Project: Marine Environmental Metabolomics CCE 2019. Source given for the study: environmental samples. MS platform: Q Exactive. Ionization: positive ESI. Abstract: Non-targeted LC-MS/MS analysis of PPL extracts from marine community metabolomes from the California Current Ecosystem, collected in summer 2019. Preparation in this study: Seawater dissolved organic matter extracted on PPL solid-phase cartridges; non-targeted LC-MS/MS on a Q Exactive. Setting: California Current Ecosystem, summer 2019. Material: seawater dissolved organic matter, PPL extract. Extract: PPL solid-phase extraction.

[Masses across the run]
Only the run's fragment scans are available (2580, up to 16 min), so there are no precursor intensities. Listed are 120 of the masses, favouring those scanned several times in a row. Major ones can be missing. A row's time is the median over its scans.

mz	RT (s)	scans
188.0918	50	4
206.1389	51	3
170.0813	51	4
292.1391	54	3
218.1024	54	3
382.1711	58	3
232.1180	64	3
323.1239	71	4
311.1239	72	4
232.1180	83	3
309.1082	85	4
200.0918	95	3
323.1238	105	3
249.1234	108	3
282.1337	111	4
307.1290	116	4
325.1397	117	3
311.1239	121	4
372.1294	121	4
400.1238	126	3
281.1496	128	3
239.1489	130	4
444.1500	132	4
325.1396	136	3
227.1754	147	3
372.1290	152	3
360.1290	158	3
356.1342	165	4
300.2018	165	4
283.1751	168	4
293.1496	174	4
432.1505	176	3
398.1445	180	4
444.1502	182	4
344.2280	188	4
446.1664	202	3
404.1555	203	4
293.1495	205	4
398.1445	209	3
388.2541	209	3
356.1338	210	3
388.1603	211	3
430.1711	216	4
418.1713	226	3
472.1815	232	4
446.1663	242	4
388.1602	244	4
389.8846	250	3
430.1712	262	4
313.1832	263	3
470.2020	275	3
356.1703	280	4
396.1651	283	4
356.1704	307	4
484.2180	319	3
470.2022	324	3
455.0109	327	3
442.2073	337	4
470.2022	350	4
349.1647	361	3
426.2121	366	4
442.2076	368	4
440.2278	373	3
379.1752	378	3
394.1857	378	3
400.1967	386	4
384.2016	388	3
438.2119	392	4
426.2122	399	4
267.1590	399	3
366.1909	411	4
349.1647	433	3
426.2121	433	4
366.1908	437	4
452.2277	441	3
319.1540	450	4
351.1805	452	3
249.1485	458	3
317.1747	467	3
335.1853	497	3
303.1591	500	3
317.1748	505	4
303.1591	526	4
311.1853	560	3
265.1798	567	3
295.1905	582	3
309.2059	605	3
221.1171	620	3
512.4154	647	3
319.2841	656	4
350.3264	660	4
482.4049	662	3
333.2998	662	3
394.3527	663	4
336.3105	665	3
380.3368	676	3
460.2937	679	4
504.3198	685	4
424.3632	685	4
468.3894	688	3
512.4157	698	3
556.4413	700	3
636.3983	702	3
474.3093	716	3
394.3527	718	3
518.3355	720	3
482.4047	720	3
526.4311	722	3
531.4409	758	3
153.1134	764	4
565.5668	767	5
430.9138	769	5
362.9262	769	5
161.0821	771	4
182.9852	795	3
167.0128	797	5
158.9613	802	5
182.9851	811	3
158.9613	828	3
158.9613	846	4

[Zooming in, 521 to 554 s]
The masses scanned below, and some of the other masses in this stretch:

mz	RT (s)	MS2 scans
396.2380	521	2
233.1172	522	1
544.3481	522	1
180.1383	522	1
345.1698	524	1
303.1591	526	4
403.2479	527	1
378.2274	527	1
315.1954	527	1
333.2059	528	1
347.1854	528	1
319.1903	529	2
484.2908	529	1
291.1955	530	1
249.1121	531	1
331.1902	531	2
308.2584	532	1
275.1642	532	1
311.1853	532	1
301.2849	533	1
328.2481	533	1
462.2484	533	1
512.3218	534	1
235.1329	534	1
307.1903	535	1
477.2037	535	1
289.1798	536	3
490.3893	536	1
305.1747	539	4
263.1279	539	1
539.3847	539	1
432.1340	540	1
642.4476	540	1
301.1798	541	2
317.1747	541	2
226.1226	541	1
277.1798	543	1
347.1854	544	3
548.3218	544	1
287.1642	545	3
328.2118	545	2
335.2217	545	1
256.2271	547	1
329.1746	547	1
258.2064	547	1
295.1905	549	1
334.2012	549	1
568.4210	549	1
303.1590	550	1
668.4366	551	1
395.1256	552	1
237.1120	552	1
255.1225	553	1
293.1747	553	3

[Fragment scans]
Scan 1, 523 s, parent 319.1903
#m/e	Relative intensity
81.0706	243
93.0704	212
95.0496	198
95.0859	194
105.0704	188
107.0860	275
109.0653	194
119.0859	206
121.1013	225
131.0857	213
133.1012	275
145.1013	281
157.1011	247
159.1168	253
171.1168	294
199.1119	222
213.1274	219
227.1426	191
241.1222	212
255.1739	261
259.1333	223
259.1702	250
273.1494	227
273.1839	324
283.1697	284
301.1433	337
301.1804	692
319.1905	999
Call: Composition C19H27O4+; not identified further.
Peak formulas, by exact mass:
  81.0706 C6H9+
  93.0704 C7H9+
  95.0496 C6H7O+
  95.0859 C7H11+
  105.0704 C8H9+
  107.0860 C8H11+
  109.0653 C7H9O+
  119.0859 C9H11+
  121.1013 C9H13+
  131.0857 C10H11+
  157.1011 C12H13+
  159.1168 C12H15+
  171.1168 C13H15+
  199.1119 C14H15O+
  213.1274 C15H17O+
  241.1222 C16H17O2+
  259.1333 C16H19O3+
  259.1702 C17H23O2+
  273.1494 C17H21O3+
  283.1697 C19H23O2+
  301.1804 C19H25O3+
  319.1905 C19H27O4+ precursor

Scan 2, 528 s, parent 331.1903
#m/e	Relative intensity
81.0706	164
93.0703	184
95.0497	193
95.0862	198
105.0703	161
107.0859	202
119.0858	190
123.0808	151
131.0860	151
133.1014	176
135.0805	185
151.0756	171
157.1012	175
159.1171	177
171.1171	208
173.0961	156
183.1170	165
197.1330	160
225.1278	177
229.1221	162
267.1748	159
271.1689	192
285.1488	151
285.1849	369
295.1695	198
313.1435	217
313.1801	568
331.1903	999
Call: Composition C20H27O4+; not identified further.
Peak formulas, by exact mass:
  81.0706 C6H9+
  93.0703 C7H9+
  95.0497 C6H7O+
  95.0862 C7H11+
  105.0703 C8H9+
  107.0859 C8H11+
  119.0858 C9H11+
  123.0808 C8H11O+
  131.0860 C10H11+
  135.0805 C9H11O+
  151.0756 C9H11O2+
  157.1012 C12H13+
  159.1171 C12H15+
  171.1171 C13H15+
  173.0961 C12H13O+
  183.1170 C14H15+
  197.1330 C15H17+
  225.1278 C16H17O+
  229.1221 C15H17O2+
  267.1748 C19H23O+
  285.1488 C18H21O3+
  285.1849 C19H25O2+
  295.1695 C20H23O2+
  313.1801 C20H25O3+
  331.1903 C20H27O4+ precursor

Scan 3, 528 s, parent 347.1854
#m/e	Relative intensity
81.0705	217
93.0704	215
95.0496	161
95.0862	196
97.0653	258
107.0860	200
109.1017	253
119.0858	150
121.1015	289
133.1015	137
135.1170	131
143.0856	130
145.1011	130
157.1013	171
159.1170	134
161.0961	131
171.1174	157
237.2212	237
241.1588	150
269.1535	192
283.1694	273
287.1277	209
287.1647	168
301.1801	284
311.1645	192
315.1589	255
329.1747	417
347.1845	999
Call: Composition C20H27O5+; not identified further.
Peak formulas, by exact mass:
  81.0705 C6H9+
  93.0704 C7H9+
  95.0496 C6H7O+
  95.0862 C7H11+
  97.0653 C6H9O+
  107.0860 C8H11+
  109.1017 C8H13+
  119.0858 C9H11+
  121.1015 C9H13+
  135.1170 C10H15+
  143.0856 C11H11+
  157.1013 C12H13+
  159.1170 C12H15+
  161.0961 C11H13O+
  171.1174 C13H15+
  241.1588 C17H21O+
  269.1535 C18H21O2+
  283.1694 C19H23O2+
  287.1647 C18H23O3+
  301.1801 C19H25O3+
  311.1645 C20H23O3+
  329.1747 C20H25O4+
  347.1845 C20H27O5+ precursor

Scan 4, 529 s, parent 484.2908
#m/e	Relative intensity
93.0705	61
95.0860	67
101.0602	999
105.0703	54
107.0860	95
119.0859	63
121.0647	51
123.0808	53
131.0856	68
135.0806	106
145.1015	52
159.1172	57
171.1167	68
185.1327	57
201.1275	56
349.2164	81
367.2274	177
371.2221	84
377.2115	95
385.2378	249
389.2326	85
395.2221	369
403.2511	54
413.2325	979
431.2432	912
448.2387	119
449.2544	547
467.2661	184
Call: C25H42NO8+; most likely C25H38O8 as [M+NH4]+. No structure assigned.
Peak formulas, by exact mass:
  93.0705 C7H9+
  95.0860 C7H11+
  101.0602 C5H9O2+
  105.0703 C8H9+
  107.0860 C8H11+
  119.0859 C9H11+
  121.0647 C8H9O+
  123.0808 C8H11O+
  131.0856 C10H11+
  135.0806 C9H11O+
  159.1172 C12H15+
  171.1167 C13H15+
  185.1327 C14H17+
  201.1275 C14H17O+
  349.2164 C24H29O2+
  367.2274 C24H31O3+
  371.2221 C23H31O4+
  385.2378 C24H33O4+
  389.2326 C23H33O5+
  395.2221 C25H31O4+
  413.2325 C25H33O5+
  431.2432 C25H35O6+
  449.2544 C25H37O7+
  467.2661 C25H39O8+

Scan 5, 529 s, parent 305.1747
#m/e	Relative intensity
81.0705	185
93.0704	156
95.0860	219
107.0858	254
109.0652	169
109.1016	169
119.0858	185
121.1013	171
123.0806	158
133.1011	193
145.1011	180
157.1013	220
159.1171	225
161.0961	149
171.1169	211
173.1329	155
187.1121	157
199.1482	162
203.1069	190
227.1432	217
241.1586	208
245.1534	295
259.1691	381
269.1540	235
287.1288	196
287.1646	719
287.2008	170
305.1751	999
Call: Composition C18H25O4+; not identified further.
Peak formulas, by exact mass:
  81.0705 C6H9+
  93.0704 C7H9+
  95.0860 C7H11+
  107.0858 C8H11+
  109.0652 C7H9O+
  109.1016 C8H13+
  119.0858 C9H11+
  121.1013 C9H13+
  123.0806 C8H11O+
  157.1013 C12H13+
  159.1171 C12H15+
  161.0961 C11H13O+
  171.1169 C13H15+
  173.1329 C13H17+
  187.1121 C13H15O+
  199.1482 C15H19+
  203.1069 C13H15O2+
  227.1432 C16H19O+
  241.1586 C17H21O+
  245.1534 C16H21O2+
  269.1540 C18H21O2+
  287.1646 C18H23O3+
  305.1751 C18H25O4+ precursor

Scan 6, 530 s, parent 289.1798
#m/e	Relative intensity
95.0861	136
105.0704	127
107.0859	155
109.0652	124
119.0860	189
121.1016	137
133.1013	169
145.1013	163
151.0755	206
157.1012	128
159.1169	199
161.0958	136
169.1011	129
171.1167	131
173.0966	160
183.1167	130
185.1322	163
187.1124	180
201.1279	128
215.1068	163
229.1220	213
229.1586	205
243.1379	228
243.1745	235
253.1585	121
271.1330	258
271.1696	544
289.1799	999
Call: Composition C18H25O3+; not identified further.
Peak formulas, by exact mass:
  95.0861 C7H11+
  105.0704 C8H9+
  107.0859 C8H11+
  109.0652 C7H9O+
  119.0860 C9H11+
  121.1016 C9H13+
  151.0755 C9H11O2+
  157.1012 C12H13+
  159.1169 C12H15+
  161.0958 C11H13O+
  169.1011 C13H13+
  171.1167 C13H15+
  173.0966 C12H13O+
  183.1167 C14H15+
  185.1322 C14H17+
  187.1124 C13H15O+
  201.1279 C14H17O+
  215.1068 C14H15O2+
  229.1586 C16H21O+
  243.1379 C16H19O2+
  243.1745 C17H23O+
  271.1696 C18H23O2+
  289.1799 C18H25O3+ precursor

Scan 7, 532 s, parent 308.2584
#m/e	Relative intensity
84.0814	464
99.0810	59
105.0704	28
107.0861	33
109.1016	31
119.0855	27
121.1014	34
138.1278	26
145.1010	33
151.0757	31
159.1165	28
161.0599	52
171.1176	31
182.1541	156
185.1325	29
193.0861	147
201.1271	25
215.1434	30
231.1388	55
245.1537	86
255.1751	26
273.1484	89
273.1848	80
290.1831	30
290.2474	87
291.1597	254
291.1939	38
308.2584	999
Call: C19H34NO2+; most likely C19H33NO2 as [M+H]+. No structure assigned.

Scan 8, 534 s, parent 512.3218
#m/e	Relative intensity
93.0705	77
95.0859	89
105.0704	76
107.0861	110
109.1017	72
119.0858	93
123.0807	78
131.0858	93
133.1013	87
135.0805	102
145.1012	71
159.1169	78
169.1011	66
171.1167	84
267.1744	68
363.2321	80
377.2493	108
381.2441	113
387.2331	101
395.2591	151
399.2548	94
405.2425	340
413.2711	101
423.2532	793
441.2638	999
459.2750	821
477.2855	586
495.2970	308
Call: Composition C27H46NO8+; not identified further.
Peak formulas, by exact mass:
  93.0705 C7H9+
  95.0859 C7H11+
  105.0704 C8H9+
  107.0861 C8H11+
  109.1017 C8H13+
  119.0858 C9H11+
  123.0807 C8H11O+
  131.0858 C10H11+
  135.0805 C9H11O+
  159.1169 C12H15+
  169.1011 C13H13+
  171.1167 C13H15+
  267.1744 C19H23O+
  363.2321 C25H31O2+
  377.2493 C26H33O2+
  381.2441 C25H33O3+
  395.2591 C26H35O3+
  399.2548 C25H35O4+
  413.2711 C26H37O4+
  423.2532 C27H35O4+
  441.2638 C27H37O5+
  459.2750 C27H39O6+
  477.2855 C27H41O7+
  495.2970 C27H43O8+

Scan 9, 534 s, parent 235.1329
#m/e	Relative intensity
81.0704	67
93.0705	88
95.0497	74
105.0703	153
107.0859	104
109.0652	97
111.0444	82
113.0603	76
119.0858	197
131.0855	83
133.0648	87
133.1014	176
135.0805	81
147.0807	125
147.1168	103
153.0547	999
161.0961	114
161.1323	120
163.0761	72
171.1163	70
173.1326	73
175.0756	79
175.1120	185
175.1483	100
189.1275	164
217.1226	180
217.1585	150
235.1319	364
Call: Composition C14H19O3+; not identified further.
Peak formulas, by exact mass:
  81.0704 C6H9+
  93.0705 C7H9+
  95.0497 C6H7O+
  105.0703 C8H9+
  107.0859 C8H11+
  109.0652 C7H9O+
  111.0444 C6H7O2+
  113.0603 C6H9O2+
  119.0858 C9H11+
  131.0855 C10H11+
  133.0648 C9H9O+
  135.0805 C9H11O+
  147.0807 C10H11O+
  147.1168 C11H15+
  153.0547 C8H9O3+
  161.0961 C11H13O+
  161.1323 C12H17+
  163.0761 C10H11O2+
  173.1326 C13H17+
  175.0756 C11H11O2+
  175.1120 C12H15O+
  189.1275 C13H17O+
  217.1226 C14H17O2+
  235.1319 C14H19O3+ precursor

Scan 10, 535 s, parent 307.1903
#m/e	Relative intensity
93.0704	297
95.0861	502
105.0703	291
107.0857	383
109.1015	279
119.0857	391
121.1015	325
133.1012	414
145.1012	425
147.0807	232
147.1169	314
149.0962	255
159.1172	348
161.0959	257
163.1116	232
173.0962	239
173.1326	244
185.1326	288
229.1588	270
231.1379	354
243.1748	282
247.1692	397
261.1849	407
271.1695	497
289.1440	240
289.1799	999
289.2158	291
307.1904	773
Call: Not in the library, but it fragments like parthenolide (C=C1C(=O)OC2C1CCC(C)=CCCC1(C)OC21) offset by +58.0419 = +C3H6O. Ion C18H27O4+, neutral C18H26O4. The formula is firmer than the structure.
Peak formulas, by exact mass:
  93.0704 C7H9+
  95.0861 C7H11+
  105.0703 C8H9+
  107.0857 C8H11+
  109.1015 C8H13+
  119.0857 C9H11+
  121.1015 C9H13+
  147.0807 C10H11O+
  147.1169 C11H15+
  149.0962 C10H13O+
  159.1172 C12H15+
  161.0959 C11H13O+
  163.1116 C11H15O+
  173.0962 C12H13O+
  185.1326 C14H17+
  229.1588 C16H21O+
  231.1379 C15H19O2+
  243.1748 C17H23O+
  247.1692 C16H23O2+
  261.1849 C17H25O2+
  271.1695 C18H23O2+
  289.1799 C18H25O3+
  307.1904 C18H27O4+ precursor

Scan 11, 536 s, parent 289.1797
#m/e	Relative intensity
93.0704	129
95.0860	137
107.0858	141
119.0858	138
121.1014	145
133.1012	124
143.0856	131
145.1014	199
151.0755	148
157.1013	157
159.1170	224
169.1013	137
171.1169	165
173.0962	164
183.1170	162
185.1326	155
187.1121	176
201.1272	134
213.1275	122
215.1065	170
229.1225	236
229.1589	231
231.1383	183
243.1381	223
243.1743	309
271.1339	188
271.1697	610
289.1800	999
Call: Composition C18H25O3+; not identified further.
Peak formulas, by exact mass:
  93.0704 C7H9+
  95.0860 C7H11+
  107.0858 C8H11+
  119.0858 C9H11+
  121.1014 C9H13+
  143.0856 C11H11+
  151.0755 C9H11O2+
  157.1013 C12H13+
  159.1170 C12H15+
  169.1013 C13H13+
  171.1169 C13H15+
  173.0962 C12H13O+
  183.1170 C14H15+
  185.1326 C14H17+
  187.1121 C13H15O+
  201.1272 C14H17O+
  213.1275 C15H17O+
  215.1065 C14H15O2+
  229.1225 C15H17O2+
  229.1589 C16H21O+
  231.1383 C15H19O2+
  243.1381 C16H19O2+
  243.1743 C17H23O+
  271.1697 C18H23O2+
  289.1800 C18H25O3+ precursor

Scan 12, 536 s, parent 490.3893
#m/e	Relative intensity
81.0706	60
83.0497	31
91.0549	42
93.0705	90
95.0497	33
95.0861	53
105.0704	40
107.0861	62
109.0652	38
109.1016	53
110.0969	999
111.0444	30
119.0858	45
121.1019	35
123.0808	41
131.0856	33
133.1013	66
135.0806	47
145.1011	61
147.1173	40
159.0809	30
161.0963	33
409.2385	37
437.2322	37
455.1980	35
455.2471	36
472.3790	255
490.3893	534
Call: Composition C30H52NO4+; not identified further.
Peak formulas, by exact mass:
  81.0706 C6H9+
  91.0549 C7H7+
  93.0705 C7H9+
  95.0861 C7H11+
  105.0704 C8H9+
  107.0861 C8H11+
  109.1016 C8H13+
  110.0969 C7H12N+
  119.0858 C9H11+
  123.0808 C8H11O+
  135.0806 C9H11O+
  472.3790 C30H50NO3+
  490.3893 C30H52NO4+ precursor

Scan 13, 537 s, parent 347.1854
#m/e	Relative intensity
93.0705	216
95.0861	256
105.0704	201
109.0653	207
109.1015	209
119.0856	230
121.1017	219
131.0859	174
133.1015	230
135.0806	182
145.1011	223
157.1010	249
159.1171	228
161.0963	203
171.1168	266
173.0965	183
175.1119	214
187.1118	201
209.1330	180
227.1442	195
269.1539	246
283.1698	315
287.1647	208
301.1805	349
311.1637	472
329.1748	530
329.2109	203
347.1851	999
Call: Composition C20H27O5+; not identified further.
Peak formulas, by exact mass:
  93.0705 C7H9+
  95.0861 C7H11+
  105.0704 C8H9+
  109.0653 C7H9O+
  109.1015 C8H13+
  119.0856 C9H11+
  121.1017 C9H13+
  131.0859 C10H11+
  135.0806 C9H11O+
  157.1010 C12H13+
  159.1171 C12H15+
  161.0963 C11H13O+
  171.1168 C13H15+
  173.0965 C12H13O+
  175.1119 C12H15O+
  187.1118 C13H15O+
  209.1330 C16H17+
  227.1442 C16H19O+
  269.1539 C18H21O2+
  283.1698 C19H23O2+
  287.1647 C18H23O3+
  301.1805 C19H25O3+
  329.1748 C20H25O4+
  347.1851 C20H27O5+ precursor

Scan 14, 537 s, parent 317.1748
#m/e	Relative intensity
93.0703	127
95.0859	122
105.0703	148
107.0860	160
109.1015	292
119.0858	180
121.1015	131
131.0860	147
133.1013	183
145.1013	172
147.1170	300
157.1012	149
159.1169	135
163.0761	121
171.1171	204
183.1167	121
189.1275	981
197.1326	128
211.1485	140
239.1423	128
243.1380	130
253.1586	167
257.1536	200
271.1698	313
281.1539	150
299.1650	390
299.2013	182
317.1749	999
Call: Composition C19H25O4+; not identified further.
Peak formulas, by exact mass:
  93.0703 C7H9+
  95.0859 C7H11+
  105.0703 C8H9+
  107.0860 C8H11+
  109.1015 C8H13+
  119.0858 C9H11+
  121.1015 C9H13+
  131.0860 C10H11+
  147.1170 C11H15+
  157.1012 C12H13+
  159.1169 C12H15+
  163.0761 C10H11O2+
  171.1171 C13H15+
  183.1167 C14H15+
  189.1275 C13H17O+
  197.1326 C15H17+
  211.1485 C16H19+
  243.1380 C16H19O2+
  253.1586 C18H21O+
  257.1536 C17H21O2+
  271.1698 C18H23O2+
  281.1539 C19H21O2+
  299.1650 C19H23O3+
  317.1749 C19H25O4+ precursor

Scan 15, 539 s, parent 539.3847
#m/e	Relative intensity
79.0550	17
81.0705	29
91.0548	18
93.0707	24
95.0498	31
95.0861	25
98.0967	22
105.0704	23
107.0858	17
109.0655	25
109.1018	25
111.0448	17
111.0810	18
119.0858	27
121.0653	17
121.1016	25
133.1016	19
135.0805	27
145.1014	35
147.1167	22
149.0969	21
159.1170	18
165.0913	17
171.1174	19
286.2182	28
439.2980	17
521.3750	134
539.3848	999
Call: Ion formula probably C33H51N2O4+.
Peak formulas, by exact mass:
  79.0550 C6H7+
  81.0705 C6H9+
  91.0548 C7H7+
  93.0707 C7H9+
  95.0498 C6H7O+
  95.0861 C7H11+
  98.0967 C6H12N+
  105.0704 C8H9+
  107.0858 C8H11+
  109.0655 C7H9O+
  109.1018 C8H13+
  111.0448 C6H7O2+
  111.0810 C7H11O+
  119.0858 C9H11+
  121.0653 C8H9O+
  121.1016 C9H13+
  135.0805 C9H11O+
  147.1167 C11H15+
  149.0969 C10H13O+
  159.1170 C12H15+
  165.0913 C10H13O2+
  171.1174 C13H15+
  286.2182 C19H28NO+
  439.2980 C27H39N2O3+
  521.3750 C33H49N2O3+
  539.3848 C33H51N2O4+ precursor

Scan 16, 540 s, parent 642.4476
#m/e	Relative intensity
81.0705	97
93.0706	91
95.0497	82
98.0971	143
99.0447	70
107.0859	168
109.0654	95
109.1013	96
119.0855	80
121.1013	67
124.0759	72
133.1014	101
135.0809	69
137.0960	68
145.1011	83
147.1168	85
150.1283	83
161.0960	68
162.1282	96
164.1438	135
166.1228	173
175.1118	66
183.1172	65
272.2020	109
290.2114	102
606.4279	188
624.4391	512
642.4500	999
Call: Ion formula probably C37H60N3O6+.
Peak formulas, by exact mass:
  81.0705 C6H9+
  93.0706 C7H9+
  95.0497 C6H7O+
  98.0971 C6H12N+
  99.0447 C5H7O2+
  107.0859 C8H11+
  109.0654 C7H9O+
  109.1013 C8H13+
  119.0855 C9H11+
  121.1013 C9H13+
  124.0759 C7H10NO+
  135.0809 C9H11O+
  137.0960 C9H13O+
  147.1168 C11H15+
  150.1283 C10H16N+
  161.0960 C11H13O+
  162.1282 C11H16N+
  164.1438 C11H18N+
  166.1228 C10H16NO+
  175.1118 C12H15O+
  183.1172 C14H15+
  272.2020 C18H26NO+
  606.4279 C37H56N3O4+
  624.4391 C37H58N3O5+
  642.4500 C37H60N3O6+ precursor

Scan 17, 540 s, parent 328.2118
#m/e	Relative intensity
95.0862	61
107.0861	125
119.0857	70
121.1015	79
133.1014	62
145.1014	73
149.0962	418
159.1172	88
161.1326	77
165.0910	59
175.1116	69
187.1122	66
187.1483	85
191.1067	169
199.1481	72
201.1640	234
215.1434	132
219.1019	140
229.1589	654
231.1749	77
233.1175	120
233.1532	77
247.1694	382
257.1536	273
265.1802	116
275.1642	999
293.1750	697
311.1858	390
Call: C17H30NO5+; most likely C17H26O5 as [M+NH4]+. No structure assigned.
Peak formulas, by exact mass:
  95.0862 C7H11+
  107.0861 C8H11+
  119.0857 C9H11+
  121.1015 C9H13+
  149.0962 C10H13O+
  159.1172 C12H15+
  161.1326 C12H17+
  165.0910 C10H13O2+
  175.1116 C12H15O+
  187.1483 C14H19+
  199.1481 C15H19+
  201.1640 C15H21+
  215.1434 C15H19O+
  229.1589 C16H21O+
  231.1749 C16H23O+
  233.1175 C14H17O3+
  247.1694 C16H23O2+
  257.1536 C17H21O2+
  265.1802 C16H25O3+
  275.1642 C17H23O3+
  293.1750 C17H25O4+
  311.1858 C17H27O5+

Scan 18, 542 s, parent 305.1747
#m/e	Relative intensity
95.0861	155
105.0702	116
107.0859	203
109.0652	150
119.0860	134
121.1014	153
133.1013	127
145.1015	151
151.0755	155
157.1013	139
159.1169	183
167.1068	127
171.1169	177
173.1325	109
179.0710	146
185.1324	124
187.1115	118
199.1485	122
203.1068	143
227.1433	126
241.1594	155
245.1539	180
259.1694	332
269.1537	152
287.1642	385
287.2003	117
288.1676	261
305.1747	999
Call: Composition C18H25O4+; not identified further.
Peak formulas, by exact mass:
  95.0861 C7H11+
  105.0702 C8H9+
  107.0859 C8H11+
  109.0652 C7H9O+
  119.0860 C9H11+
  121.1014 C9H13+
  151.0755 C9H11O2+
  157.1013 C12H13+
  159.1169 C12H15+
  167.1068 C10H15O2+
  171.1169 C13H15+
  173.1325 C13H17+
  179.0710 C10H11O3+
  185.1324 C14H17+
  187.1115 C13H15O+
  199.1485 C15H19+
  203.1068 C13H15O2+
  227.1433 C16H19O+
  241.1594 C17H21O+
  245.1539 C16H21O2+
  259.1694 C17H23O2+
  269.1537 C18H21O2+
  287.1642 C18H23O3+
  305.1747 C18H25O4+ precursor

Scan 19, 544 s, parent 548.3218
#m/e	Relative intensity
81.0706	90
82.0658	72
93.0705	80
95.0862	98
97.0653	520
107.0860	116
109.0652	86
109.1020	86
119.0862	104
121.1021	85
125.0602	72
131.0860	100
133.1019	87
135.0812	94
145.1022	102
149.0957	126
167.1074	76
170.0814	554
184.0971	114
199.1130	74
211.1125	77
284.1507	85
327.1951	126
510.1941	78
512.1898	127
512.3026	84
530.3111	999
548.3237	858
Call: Composition C30H46NO8+; not identified further.
Peak formulas, by exact mass:
  81.0706 C6H9+
  82.0658 C5H8N+
  93.0705 C7H9+
  95.0862 C7H11+
  97.0653 C6H9O+
  107.0860 C8H11+
  109.0652 C7H9O+
  109.1020 C8H13+
  119.0862 C9H11+
  121.1021 C9H13+
  125.0602 C7H9O2+
  131.0860 C10H11+
  135.0812 C9H11O+
  149.0957 C10H13O+
  167.1074 C10H15O2+
  170.0814 C8H12NO3+
  184.0971 C9H14NO3+
  199.1130 C14H15O+
  211.1125 C15H15O+
  284.1507 C14H22NO5+
  512.3026 C30H42NO6+
  548.3237 C30H46NO8+ precursor

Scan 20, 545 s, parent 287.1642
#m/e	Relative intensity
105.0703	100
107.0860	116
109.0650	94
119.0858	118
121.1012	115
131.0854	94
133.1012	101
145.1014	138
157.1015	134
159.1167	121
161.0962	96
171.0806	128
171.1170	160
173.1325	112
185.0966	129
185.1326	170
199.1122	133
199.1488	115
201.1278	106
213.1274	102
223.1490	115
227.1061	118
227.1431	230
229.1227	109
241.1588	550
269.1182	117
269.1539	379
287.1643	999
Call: Composition C18H23O3+; not identified further.
Peak formulas, by exact mass:
  105.0703 C8H9+
  107.0860 C8H11+
  109.0650 C7H9O+
  119.0858 C9H11+
  121.1012 C9H13+
  131.0854 C10H11+
  157.1015 C12H13+
  159.1167 C12H15+
  161.0962 C11H13O+
  171.0806 C12H11O+
  171.1170 C13H15+
  173.1325 C13H17+
  185.0966 C13H13O+
  185.1326 C14H17+
  199.1122 C14H15O+
  199.1488 C15H19+
  201.1278 C14H17O+
  213.1274 C15H17O+
  223.1490 C17H19+
  227.1431 C16H19O+
  229.1227 C15H17O2+
  241.1588 C17H21O+
  269.1539 C18H21O2+
  287.1643 C18H23O3+ precursor

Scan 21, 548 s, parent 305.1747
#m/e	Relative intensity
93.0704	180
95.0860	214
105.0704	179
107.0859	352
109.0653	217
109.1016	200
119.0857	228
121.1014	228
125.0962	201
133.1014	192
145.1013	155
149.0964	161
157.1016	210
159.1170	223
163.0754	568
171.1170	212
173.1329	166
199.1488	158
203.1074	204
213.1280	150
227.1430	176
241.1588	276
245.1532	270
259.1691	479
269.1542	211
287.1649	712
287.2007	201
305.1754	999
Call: Composition C18H25O4+; not identified further.
Peak formulas, by exact mass:
  93.0704 C7H9+
  95.0860 C7H11+
  105.0704 C8H9+
  107.0859 C8H11+
  109.0653 C7H9O+
  109.1016 C8H13+
  119.0857 C9H11+
  121.1014 C9H13+
  125.0962 C8H13O+
  149.0964 C10H13O+
  157.1016 C12H13+
  159.1170 C12H15+
  163.0754 C10H11O2+
  171.1170 C13H15+
  173.1329 C13H17+
  199.1488 C15H19+
  203.1074 C13H15O2+
  213.1280 C15H17O+
  227.1430 C16H19O+
  241.1588 C17H21O+
  269.1542 C18H21O2+
  287.1649 C18H23O3+
  305.1754 C18H25O4+ precursor

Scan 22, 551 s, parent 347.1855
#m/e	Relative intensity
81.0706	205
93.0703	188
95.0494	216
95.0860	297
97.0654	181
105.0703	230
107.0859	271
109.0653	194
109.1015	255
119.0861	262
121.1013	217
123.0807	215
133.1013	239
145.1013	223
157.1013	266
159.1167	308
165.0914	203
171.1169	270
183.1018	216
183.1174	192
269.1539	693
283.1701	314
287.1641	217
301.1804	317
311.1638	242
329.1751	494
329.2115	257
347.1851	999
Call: Composition C20H27O5+; not identified further.
Peak formulas, by exact mass:
  81.0706 C6H9+
  93.0703 C7H9+
  95.0494 C6H7O+
  95.0860 C7H11+
  97.0654 C6H9O+
  105.0703 C8H9+
  107.0859 C8H11+
  109.0653 C7H9O+
  109.1015 C8H13+
  119.0861 C9H11+
  121.1013 C9H13+
  123.0807 C8H11O+
  157.1013 C12H13+
  159.1167 C12H15+
  165.0914 C10H13O2+
  171.1169 C13H15+
  183.1018 C10H15O3+
  183.1174 C14H15+
  269.1539 C18H21O2+
  283.1701 C19H23O2+
  287.1641 C18H23O3+
  301.1804 C19H25O3+
  329.1751 C20H25O4+
  347.1851 C20H27O5+ precursor

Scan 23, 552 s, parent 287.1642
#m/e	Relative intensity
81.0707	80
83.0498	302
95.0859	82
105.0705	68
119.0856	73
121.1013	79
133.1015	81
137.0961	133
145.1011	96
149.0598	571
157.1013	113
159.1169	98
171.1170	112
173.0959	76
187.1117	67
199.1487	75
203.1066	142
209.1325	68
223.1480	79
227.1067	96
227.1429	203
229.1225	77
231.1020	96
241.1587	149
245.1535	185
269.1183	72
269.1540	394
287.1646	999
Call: Composition C18H23O3+; not identified further.
Peak formulas, by exact mass:
  81.0707 C6H9+
  83.0498 C5H7O+
  95.0859 C7H11+
  105.0705 C8H9+
  119.0856 C9H11+
  121.1013 C9H13+
  137.0961 C9H13O+
  149.0598 C9H9O2+
  157.1013 C12H13+
  159.1169 C12H15+
  171.1170 C13H15+
  173.0959 C12H13O+
  187.1117 C13H15O+
  199.1487 C15H19+
  203.1066 C13H15O2+
  209.1325 C16H17+
  223.1480 C17H19+
  227.1067 C15H15O2+
  227.1429 C16H19O+
  229.1225 C15H17O2+
  231.1020 C14H15O3+
  241.1587 C17H21O+
  245.1535 C16H21O2+
  269.1540 C18H21O2+
  287.1646 C18H23O3+ precursor

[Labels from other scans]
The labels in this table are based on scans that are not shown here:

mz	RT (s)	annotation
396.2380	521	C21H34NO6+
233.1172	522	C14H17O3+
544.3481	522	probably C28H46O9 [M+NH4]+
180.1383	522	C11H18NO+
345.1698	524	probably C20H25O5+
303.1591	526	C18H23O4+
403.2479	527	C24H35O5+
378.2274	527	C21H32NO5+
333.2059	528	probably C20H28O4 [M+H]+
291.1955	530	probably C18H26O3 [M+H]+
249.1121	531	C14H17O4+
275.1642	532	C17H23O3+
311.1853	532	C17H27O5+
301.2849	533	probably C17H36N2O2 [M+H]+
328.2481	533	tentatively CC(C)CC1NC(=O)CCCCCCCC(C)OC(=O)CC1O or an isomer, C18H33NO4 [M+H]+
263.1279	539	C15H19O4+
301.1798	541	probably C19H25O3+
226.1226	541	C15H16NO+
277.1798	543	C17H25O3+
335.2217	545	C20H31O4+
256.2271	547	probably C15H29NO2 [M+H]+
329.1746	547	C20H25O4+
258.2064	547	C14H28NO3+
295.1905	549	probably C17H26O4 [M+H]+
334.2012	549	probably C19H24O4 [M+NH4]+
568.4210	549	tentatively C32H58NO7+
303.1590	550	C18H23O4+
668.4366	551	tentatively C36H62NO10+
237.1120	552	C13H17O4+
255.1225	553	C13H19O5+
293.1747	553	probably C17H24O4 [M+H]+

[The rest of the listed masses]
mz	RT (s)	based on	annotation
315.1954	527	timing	probably [M+H-H2O]+ of the molecule that gives 333.2059 (C20H28O4)
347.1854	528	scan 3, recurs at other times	C20H27O5+ (perhaps background, or a peak's tail)
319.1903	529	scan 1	C19H27O4+
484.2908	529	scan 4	probably C25H38O8 [M+NH4]+
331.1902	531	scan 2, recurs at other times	C20H27O4+ (perhaps background, or a peak's tail)
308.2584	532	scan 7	probably C19H33NO2 [M+H]+
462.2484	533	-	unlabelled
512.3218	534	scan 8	C27H46NO8+
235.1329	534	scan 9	C14H19O3+
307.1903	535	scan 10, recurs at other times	C18H27O4+ (perhaps background, or a peak's tail)
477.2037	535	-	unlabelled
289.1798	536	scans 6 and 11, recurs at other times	C18H25O3+ (perhaps background, or a peak's tail)
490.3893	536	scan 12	C30H52NO4+
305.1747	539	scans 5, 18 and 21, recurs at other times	C18H25O4+ (perhaps background, or a peak's tail)
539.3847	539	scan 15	tentatively C33H51N2O4+
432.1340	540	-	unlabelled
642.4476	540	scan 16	tentatively C37H60N3O6+
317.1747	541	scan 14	C19H25O4+
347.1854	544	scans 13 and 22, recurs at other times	C20H27O5+ (perhaps background, or a peak's tail)
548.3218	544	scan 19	C30H46NO8+
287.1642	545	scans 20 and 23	C18H23O3+
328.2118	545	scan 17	probably C17H26O5 [M+NH4]+
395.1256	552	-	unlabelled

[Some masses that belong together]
- At 528 s, 2 masses probably come from one molecule, C20H28O4: 333.2059 [M+H]+ and 315.1954 [M+H-H2O]+.